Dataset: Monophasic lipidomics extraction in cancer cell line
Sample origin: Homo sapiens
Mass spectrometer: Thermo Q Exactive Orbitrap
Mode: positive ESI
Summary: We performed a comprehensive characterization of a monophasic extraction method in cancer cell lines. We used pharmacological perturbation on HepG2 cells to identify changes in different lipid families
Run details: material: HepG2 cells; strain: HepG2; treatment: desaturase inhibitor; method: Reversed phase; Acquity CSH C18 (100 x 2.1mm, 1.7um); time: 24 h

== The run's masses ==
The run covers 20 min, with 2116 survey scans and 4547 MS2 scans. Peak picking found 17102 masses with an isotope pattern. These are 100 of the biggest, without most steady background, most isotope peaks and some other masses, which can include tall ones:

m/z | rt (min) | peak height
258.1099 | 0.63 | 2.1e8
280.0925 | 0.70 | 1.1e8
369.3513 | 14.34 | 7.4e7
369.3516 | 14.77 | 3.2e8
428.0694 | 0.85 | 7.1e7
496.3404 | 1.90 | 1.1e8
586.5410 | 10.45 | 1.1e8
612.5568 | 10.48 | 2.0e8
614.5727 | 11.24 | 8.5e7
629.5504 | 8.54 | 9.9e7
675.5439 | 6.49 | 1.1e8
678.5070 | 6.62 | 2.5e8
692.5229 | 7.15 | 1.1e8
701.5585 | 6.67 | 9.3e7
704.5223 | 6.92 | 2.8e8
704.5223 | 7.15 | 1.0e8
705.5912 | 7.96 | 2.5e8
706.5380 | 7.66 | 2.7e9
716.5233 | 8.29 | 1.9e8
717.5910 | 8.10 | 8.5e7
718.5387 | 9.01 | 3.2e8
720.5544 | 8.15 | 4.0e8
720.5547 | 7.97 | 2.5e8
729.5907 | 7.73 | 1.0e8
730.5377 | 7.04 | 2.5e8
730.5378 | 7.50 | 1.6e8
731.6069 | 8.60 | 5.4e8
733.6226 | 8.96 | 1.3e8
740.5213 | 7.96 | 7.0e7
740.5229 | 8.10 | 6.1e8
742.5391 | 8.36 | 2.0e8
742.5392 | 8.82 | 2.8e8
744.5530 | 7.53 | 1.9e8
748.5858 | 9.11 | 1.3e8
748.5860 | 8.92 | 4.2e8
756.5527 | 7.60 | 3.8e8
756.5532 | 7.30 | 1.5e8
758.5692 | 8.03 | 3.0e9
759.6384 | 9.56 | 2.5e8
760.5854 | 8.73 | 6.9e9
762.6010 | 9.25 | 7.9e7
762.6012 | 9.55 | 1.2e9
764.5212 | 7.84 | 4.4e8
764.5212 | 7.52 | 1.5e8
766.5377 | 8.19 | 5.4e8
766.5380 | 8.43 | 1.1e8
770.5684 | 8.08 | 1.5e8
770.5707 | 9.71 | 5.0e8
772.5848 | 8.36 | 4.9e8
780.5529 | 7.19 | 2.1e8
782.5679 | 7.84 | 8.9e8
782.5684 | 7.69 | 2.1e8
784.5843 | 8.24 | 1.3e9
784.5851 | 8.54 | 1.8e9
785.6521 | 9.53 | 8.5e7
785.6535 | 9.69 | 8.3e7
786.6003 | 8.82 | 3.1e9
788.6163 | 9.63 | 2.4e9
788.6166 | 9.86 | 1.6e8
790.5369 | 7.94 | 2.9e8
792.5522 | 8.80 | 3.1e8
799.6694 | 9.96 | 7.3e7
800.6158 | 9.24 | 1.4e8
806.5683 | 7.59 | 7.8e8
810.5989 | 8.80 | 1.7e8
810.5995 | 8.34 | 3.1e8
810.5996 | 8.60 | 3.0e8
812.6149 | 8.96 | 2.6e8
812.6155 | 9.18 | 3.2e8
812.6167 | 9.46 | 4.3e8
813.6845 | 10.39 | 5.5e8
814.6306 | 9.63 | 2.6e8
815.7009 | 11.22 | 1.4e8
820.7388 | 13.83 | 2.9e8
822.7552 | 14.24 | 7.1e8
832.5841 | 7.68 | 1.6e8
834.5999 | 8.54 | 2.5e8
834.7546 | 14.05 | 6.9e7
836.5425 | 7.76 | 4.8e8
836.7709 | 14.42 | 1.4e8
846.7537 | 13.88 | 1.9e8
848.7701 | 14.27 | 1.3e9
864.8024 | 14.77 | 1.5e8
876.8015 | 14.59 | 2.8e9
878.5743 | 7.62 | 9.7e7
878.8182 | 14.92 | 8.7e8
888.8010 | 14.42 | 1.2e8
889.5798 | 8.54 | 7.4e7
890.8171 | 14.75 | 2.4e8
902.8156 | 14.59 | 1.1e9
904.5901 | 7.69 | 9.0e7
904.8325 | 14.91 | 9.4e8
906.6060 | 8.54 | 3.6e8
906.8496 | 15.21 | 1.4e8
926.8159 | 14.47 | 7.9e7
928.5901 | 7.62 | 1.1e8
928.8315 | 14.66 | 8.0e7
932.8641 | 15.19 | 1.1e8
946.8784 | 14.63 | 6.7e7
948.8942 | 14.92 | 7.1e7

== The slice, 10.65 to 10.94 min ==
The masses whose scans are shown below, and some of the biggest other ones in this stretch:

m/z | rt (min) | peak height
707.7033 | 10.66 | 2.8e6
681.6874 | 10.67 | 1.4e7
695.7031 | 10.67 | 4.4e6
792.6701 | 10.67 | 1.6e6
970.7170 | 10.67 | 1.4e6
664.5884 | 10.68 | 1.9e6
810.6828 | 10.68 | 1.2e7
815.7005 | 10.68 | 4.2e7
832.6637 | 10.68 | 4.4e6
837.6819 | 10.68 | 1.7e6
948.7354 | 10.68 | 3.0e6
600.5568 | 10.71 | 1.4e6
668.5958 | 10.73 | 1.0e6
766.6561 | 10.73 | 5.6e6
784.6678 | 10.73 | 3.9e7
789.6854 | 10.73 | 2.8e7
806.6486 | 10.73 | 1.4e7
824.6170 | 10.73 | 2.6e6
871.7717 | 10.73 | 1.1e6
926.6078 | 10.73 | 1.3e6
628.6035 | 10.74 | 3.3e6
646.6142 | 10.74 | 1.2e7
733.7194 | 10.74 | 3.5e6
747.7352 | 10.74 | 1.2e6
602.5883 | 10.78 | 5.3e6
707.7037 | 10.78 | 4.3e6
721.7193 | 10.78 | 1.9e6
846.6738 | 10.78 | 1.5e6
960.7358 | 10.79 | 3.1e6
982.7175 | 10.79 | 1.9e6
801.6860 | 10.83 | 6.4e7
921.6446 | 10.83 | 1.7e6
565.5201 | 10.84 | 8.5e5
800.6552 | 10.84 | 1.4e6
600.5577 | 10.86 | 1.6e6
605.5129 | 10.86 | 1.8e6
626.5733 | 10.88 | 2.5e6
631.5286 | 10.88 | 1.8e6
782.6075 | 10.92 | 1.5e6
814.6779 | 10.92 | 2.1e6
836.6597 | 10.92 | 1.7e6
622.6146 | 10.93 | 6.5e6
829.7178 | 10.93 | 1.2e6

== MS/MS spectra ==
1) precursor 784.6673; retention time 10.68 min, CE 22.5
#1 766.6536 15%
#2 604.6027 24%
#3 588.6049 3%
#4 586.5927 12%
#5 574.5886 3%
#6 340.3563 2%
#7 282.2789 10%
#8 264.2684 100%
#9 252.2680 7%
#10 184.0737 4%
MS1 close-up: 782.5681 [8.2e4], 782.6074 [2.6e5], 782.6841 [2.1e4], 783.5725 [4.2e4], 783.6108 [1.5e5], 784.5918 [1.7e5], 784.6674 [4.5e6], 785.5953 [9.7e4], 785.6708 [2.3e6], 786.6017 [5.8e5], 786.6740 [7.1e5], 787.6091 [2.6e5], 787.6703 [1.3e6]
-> hexosylceramide; HexCer 18:1;O2/22:0; C46H89NO8; [M+H]+. Double-bond positions are not determined.
Peak assignments: 766.6536 C46H88NO7+; 604.6027 C40H78NO2+; 586.5927 C40H76NO+; 282.2789 C18H36NO+; 264.2684 C18H34N+; 252.2680 C17H34N+

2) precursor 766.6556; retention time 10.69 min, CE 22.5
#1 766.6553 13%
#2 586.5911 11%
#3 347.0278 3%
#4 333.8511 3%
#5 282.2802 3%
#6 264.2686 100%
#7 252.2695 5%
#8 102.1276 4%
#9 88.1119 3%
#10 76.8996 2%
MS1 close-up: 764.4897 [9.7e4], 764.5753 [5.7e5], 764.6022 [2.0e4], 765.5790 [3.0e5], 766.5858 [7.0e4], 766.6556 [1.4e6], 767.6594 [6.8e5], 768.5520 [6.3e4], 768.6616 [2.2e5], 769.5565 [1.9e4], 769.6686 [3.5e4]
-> Comes out with scan 1, and the two masses fit one molecule, C46H89NO8, as [M+H]+ there and [M+H-H2O]+ here. So this ion is probably C46H88NO7+.
Peak assignments: 766.6553 precursor; 586.5911 C40H76NO+; 264.2686 C18H34N+; 252.2695 C17H34N+; 102.1276 C6H16N+

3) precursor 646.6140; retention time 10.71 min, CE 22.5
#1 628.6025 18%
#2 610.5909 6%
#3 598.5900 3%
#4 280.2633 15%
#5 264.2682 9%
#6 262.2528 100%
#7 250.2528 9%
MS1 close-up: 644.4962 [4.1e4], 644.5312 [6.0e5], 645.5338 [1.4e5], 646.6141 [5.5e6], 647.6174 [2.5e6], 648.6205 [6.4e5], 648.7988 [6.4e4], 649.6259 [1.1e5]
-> Likely formula C42H79NO3 ([M+H]+, ion C42H80NO3+). (p = 0.98).
Peak assignments: 628.6025 C42H78NO2+; 610.5909 C42H76NO+; 280.2633 C18H34NO+; 264.2682 C18H34N+; 262.2528 C18H32N+; 250.2528 C17H32N+

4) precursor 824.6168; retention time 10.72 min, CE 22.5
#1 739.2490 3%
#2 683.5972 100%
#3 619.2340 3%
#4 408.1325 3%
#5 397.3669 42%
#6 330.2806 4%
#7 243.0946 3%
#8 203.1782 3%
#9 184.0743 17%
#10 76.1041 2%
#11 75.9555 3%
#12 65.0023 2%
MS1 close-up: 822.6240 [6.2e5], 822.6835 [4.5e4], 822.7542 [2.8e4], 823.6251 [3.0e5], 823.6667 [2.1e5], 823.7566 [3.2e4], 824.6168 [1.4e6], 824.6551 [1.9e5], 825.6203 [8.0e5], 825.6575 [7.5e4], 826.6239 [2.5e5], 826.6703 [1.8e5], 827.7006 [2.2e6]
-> Ion formula C47H87NO8P+; adduct and structure open. (p = 1.00).
Peak assignments: 683.5972 C45H79O4+; 397.3669 C25H49O3+; 184.0743 C5H15NO4P+

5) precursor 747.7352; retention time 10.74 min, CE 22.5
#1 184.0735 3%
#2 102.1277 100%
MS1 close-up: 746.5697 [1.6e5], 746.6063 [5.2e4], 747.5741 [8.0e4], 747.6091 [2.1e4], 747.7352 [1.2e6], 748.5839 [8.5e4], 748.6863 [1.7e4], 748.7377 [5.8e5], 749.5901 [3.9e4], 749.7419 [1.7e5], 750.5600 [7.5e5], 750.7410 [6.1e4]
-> Small ions: 102.1277 C6H16N+. Ranked ion formulas (unconfirmed): C48H95N2O3+, score 0.63. The first would be C48H94N2O3 as [M+H]+.

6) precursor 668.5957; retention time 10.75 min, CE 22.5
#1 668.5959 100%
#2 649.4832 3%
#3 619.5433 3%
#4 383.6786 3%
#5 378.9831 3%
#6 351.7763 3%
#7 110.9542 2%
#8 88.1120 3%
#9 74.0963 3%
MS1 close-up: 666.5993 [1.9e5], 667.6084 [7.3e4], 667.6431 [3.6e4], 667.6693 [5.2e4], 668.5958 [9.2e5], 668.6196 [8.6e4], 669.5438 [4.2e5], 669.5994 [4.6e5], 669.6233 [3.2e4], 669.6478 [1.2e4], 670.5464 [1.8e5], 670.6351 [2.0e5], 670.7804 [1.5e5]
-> Comes out with scan 3, and together they fit one molecule, C42H79NO3, as [M+H]+ there and [M+Na]+ here. The ion is then C42H79NNaO3+.

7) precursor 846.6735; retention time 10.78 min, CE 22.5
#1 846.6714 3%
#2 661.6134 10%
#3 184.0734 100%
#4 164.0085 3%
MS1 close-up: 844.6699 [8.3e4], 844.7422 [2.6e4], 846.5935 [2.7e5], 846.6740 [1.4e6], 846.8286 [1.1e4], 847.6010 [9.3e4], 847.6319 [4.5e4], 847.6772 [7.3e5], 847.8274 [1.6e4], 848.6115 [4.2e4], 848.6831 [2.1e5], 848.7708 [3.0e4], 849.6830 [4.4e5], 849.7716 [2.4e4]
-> Best ion formula, uncertain: C49H94NNaO6P+. This ion alone may not settle the call. (p = 0.78)

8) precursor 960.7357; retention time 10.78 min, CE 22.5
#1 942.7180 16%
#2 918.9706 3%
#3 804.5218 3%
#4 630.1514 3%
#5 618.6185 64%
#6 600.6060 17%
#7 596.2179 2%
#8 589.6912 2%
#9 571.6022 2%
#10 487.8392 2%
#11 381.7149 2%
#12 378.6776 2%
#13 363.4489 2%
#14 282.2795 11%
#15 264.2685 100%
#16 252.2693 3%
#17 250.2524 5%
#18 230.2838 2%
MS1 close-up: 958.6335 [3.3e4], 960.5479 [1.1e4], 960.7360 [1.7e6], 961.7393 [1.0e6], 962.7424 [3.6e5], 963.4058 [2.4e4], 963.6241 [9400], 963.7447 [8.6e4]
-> Likely formula C53H101NO13 ([M+H]+, ion C53H102NO13+). (p = 0.99).
Peak assignments: 618.6185 C41H80NO2+; 600.6060 C41H78NO+; 282.2795 C18H36NO+; 264.2685 C18H34N+; 250.2524 C17H32N+

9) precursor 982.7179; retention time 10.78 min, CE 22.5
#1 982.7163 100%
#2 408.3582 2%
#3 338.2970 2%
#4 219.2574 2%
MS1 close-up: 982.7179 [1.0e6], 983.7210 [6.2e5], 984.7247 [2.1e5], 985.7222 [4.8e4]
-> Appears at about the same time as scan 8, and the two masses fit one molecule, C53H101NO13, as [M+H]+ there and [M+Na]+ here. [M+Na]+ of Hex2Cer 41:1;O2, C53H101NO13. This ion alone may not settle the call. (p = 0.93).
Peak assignments: 982.7163 precursor; 408.3582 C27H47NNa+; 338.2970 C25H38+•

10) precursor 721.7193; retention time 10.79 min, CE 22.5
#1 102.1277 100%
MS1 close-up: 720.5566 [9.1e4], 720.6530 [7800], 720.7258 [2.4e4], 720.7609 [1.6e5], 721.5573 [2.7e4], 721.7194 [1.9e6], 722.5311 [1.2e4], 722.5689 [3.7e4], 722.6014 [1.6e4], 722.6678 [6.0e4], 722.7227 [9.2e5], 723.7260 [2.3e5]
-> Small ions: 102.1277 C6H16N+. Ranked ion formulas (unconfirmed): C46H93N2O3+, score 0.58. The first would be C46H92N2O3 as [M+H]+.

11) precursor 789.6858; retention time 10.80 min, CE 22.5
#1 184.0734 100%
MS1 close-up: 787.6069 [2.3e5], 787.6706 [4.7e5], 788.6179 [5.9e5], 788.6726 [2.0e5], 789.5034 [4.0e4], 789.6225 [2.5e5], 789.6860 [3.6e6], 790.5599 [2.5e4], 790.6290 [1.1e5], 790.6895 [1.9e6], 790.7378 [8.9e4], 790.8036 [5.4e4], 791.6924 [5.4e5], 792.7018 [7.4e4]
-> Likely formula C45H93N2O6P ([M+H]+, ion C45H94N2O6P+). A better scan would help confirm this. (p = 0.86).
Peak assignments: 184.0734 C5H15NO4P+

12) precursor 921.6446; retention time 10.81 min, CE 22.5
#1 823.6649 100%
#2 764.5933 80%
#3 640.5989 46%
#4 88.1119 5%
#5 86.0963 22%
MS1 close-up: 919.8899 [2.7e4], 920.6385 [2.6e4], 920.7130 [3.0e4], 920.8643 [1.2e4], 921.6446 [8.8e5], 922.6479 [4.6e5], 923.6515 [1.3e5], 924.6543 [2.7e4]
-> Losses from the precursor: H3PO4 to 823.6649. Small ions: 88.1119 C5H14N+, 86.0963 C5H12N+. Possible markers: 86.0963 (leucine or isoleucine immonium).

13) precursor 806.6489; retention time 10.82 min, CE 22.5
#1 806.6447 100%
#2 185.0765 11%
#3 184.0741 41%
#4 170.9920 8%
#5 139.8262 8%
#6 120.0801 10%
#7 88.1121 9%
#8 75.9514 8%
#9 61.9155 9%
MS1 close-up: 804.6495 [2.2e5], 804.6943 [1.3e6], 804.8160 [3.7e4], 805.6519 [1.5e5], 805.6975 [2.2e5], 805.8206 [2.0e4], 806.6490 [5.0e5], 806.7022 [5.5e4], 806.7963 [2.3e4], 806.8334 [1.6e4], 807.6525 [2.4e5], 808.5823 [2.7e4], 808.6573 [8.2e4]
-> Appears at about the same time as scan 1, and together they fit one molecule, C46H89NO8, as [M+H]+ there and [M+Na]+ here. Without that clue: Small ions: 120.0801 C8H10N+, 88.1121 C5H14N+. Possible markers: 120.0801 (phenylalanine immonium).

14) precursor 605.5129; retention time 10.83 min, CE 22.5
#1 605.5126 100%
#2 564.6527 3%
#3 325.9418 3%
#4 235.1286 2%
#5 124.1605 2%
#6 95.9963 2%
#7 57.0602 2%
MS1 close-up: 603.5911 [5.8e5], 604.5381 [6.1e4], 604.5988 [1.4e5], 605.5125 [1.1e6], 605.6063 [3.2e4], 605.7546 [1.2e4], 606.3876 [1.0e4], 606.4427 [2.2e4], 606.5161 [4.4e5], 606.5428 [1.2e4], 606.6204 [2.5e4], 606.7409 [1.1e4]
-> Ion formula C36H70NaO5+; adduct and structure open. This ion alone may not settle the call.

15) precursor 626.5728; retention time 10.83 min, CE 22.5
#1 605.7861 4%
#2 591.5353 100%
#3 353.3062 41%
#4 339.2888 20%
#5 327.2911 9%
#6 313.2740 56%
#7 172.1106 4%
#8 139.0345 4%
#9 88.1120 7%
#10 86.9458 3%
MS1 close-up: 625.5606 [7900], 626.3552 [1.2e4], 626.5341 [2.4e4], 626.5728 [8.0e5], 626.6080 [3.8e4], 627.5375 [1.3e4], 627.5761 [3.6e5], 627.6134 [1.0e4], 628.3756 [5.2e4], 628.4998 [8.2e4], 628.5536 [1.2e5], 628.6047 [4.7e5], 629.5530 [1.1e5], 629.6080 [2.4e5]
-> diacylglycerol; DG 35:1; C38H72O5; [M+NH4]+. Only the total of carbons and double bonds is known.
Peak assignments: 591.5353 C38H71O4+; 353.3062 C22H41O3+; 339.2888 C21H39O3+; 313.2740 C19H37O3+; 88.1120 C5H14N+

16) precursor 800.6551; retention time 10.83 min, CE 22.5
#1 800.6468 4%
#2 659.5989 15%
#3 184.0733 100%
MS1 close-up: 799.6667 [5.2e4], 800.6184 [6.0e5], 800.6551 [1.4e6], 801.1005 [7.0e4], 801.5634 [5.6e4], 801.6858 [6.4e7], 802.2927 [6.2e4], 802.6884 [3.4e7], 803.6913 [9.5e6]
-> Probably PC O-38:2, C46H90NO7P, as [M+H]+. (p = 0.86).
Peak assignments: 800.6468 precursor; 659.5989 C43H79O4+; 184.0733 C5H15NO4P+

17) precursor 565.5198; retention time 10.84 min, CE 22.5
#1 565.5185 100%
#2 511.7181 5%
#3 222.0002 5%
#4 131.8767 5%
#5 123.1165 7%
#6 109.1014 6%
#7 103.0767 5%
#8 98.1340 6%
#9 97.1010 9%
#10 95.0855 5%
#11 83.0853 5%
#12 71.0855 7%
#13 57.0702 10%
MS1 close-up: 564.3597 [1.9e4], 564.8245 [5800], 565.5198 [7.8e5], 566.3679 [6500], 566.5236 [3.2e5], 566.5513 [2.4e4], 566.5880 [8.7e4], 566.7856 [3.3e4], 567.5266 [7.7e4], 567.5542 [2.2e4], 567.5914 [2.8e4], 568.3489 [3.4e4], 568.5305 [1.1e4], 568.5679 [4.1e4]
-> Best ion formula, uncertain: C36H69O4+.
Peak assignments: 565.5185 precursor; 123.1165 C9H15+; 109.1014 C8H13+; 97.1010 C7H13+; 95.0855 C7H11+; 83.0853 C6H11+; 71.0855 C5H11+; 57.0702 C4H9+

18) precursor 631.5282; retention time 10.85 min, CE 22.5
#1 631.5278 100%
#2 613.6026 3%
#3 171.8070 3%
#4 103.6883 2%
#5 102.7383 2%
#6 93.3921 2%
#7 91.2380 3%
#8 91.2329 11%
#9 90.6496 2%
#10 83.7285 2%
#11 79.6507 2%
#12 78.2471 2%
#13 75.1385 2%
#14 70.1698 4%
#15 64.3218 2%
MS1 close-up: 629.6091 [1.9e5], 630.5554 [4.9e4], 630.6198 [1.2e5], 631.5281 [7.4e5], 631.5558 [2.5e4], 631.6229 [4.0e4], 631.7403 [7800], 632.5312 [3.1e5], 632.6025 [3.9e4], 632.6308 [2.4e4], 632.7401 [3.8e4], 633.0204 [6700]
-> Elutes with scan 15, and together they fit one molecule, C38H72O5, as [M+NH4]+ there and [M+Na]+ here. So this ion is probably C38H72NaO5+.

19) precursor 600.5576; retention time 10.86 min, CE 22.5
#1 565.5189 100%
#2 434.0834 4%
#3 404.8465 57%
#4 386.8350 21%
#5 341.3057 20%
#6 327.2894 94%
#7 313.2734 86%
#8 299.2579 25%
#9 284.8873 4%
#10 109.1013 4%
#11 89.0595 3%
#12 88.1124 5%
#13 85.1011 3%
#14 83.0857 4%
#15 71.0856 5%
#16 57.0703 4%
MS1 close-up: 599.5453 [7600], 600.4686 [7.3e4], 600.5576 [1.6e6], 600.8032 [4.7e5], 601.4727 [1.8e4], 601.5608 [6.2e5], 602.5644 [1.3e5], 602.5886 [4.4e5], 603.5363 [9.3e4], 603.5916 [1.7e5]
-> The fragments point to diacylglycerol: DG 16:0_17:0, C36H70O5, [M+NH4]+. Branching and the place of the chain on the backbone are not determined.
Peak assignments: 565.5189 C36H69O4+; 341.3057 C21H41O3+; 327.2894 C20H39O3+; 313.2734 C19H37O3+; 299.2579 C18H35O3+; 88.1124 C5H14N+; 71.0856 C5H11+

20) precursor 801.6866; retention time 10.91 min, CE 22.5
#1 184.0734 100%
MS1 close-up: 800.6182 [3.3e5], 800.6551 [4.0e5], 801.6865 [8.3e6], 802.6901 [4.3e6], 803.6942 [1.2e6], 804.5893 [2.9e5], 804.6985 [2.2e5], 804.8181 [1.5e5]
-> Probably SM 41:1;O2, C46H93N2O6P, as [M+H]+. (p = 0.82).
Peak assignments: 184.0734 C5H15NO4P+

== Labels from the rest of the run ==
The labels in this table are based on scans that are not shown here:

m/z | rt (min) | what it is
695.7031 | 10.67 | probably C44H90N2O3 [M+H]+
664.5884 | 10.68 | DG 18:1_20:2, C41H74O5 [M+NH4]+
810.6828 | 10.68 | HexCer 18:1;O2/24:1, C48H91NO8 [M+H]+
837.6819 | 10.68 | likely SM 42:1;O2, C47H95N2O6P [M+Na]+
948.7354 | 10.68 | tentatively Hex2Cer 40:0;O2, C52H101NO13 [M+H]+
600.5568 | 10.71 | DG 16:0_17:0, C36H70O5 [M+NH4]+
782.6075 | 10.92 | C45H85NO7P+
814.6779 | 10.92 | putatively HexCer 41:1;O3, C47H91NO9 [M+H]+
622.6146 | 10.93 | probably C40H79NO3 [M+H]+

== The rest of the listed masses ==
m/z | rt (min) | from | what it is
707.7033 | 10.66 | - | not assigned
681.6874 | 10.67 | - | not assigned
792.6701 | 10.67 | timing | probably [M+H-H2O]+ of the molecule that gives 810.6828 (HexCer 18:1;O2/24:1)
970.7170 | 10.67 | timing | probably [M+Na]+ of the molecule that gives 948.7354 (tentatively Hex2Cer 40:0;O2)
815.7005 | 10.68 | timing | probably [M+H]+ of the molecule that gives 837.6819 (likely SM 42:1;O2)
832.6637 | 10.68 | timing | probably [M+Na]+ of the molecule that gives 810.6828 (HexCer 18:1;O2/24:1)
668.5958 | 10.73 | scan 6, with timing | probably [M+Na]+ of the molecule that gives 646.6142 (C42H79NO3)
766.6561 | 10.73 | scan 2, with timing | probably [M+H-H2O]+ of the molecule that gives 784.6678 (HexCer 18:1;O2/22:0)
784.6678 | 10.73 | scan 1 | HexCer 18:1;O2/22:0, C46H89NO8 [M+H]+
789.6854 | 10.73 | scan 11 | probably C45H93N2O6P [M+H]+
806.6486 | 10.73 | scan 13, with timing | probably [M+Na]+ of the molecule that gives 784.6678 (HexCer 18:1;O2/22:0)
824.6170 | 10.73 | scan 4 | C47H87NO8P+
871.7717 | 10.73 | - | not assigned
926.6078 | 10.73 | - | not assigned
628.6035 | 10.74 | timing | probably [M+H-H2O]+ of the molecule that gives 646.6142 (C42H79NO3)
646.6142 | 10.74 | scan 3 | probably C42H79NO3 [M+H]+
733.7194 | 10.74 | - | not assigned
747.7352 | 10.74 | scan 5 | not assigned
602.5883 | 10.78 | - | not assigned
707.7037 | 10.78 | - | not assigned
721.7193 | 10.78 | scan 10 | not assigned
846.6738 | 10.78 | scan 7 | tentatively C49H94NNaO6P+
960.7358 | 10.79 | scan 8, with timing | probably [M+H]+ of the molecule that gives 982.7175 (likely Hex2Cer 41:1;O2)
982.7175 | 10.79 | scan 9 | likely Hex2Cer 41:1;O2, C53H101NO13 [M+Na]+
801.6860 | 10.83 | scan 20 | likely SM 41:1;O2, C46H93N2O6P [M+H]+
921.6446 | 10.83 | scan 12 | not assigned
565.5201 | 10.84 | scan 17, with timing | C36H69O4+, probably an in-source fragment of the molecule that gives 600.5577 (DG 16:0_17:0)
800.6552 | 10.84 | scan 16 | likely PC O-38:2, C46H90NO7P [M+H]+
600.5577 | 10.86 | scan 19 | DG 16:0_17:0, C36H70O5 [M+NH4]+
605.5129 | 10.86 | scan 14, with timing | probably [M+Na]+ of the molecule that gives 600.5577 (DG 16:0_17:0)
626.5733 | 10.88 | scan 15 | DG 35:1, C38H72O5 [M+NH4]+
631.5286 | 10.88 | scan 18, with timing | probably [M+Na]+ of the molecule that gives 626.5733 (DG 35:1)
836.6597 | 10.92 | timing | probably [M+Na]+ of the molecule that gives 814.6779 (putatively HexCer 41:1;O3)
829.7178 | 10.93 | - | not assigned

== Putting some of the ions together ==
- At 10.68 min, 3 masses probably come from one molecule, HexCer 18:1;O2/24:1 (C48H91NO8): 810.6828 [M+H]+, 832.6637 [M+Na]+ and 792.6701 [M+H-H2O]+.
- At 10.68 min, 2 masses probably come from one molecule, likely SM 42:1;O2 (C47H95N2O6P): 837.6819 [M+Na]+ and 815.7005 [M+H]+.
- At 10.68 min, 2 masses probably come from one molecule, tentatively Hex2Cer 40:0;O2 (C52H101NO13): 948.7354 [M+H]+ and 970.7170 [M+Na]+.
- At 10.73 min, 3 masses probably come from one molecule, HexCer 18:1;O2/22:0 (C46H89NO8): 784.6678 [M+H]+, 806.6486 [M+Na]+ and 766.6561 [M+H-H2O]+.
- At 10.74 min, 3 masses probably come from one molecule, C42H79NO3: 646.6142 [M+H]+, 668.5958 [M+Na]+ and 628.6035 [M+H-H2O]+.
- At 10.79 min, 2 masses probably come from one molecule, likely Hex2Cer 41:1;O2 (C53H101NO13): 982.7175 [M+Na]+ and 960.7358 [M+H]+.
- At 10.86 min, 3 masses probably come from one molecule, DG 16:0_17:0 (C36H70O5): 600.5577 [M+NH4]+, 605.5129 [M+Na]+ and 565.5201 fragment.
- At 10.88 min, 2 masses probably come from one molecule, DG 35:1 (C38H72O5): 626.5733 [M+NH4]+ and 631.5286 [M+Na]+.
- At 10.92 min, 2 masses probably come from one molecule, putatively HexCer 41:1;O3 (C47H91NO9): 814.6779 [M+H]+ and 836.6597 [M+Na]+.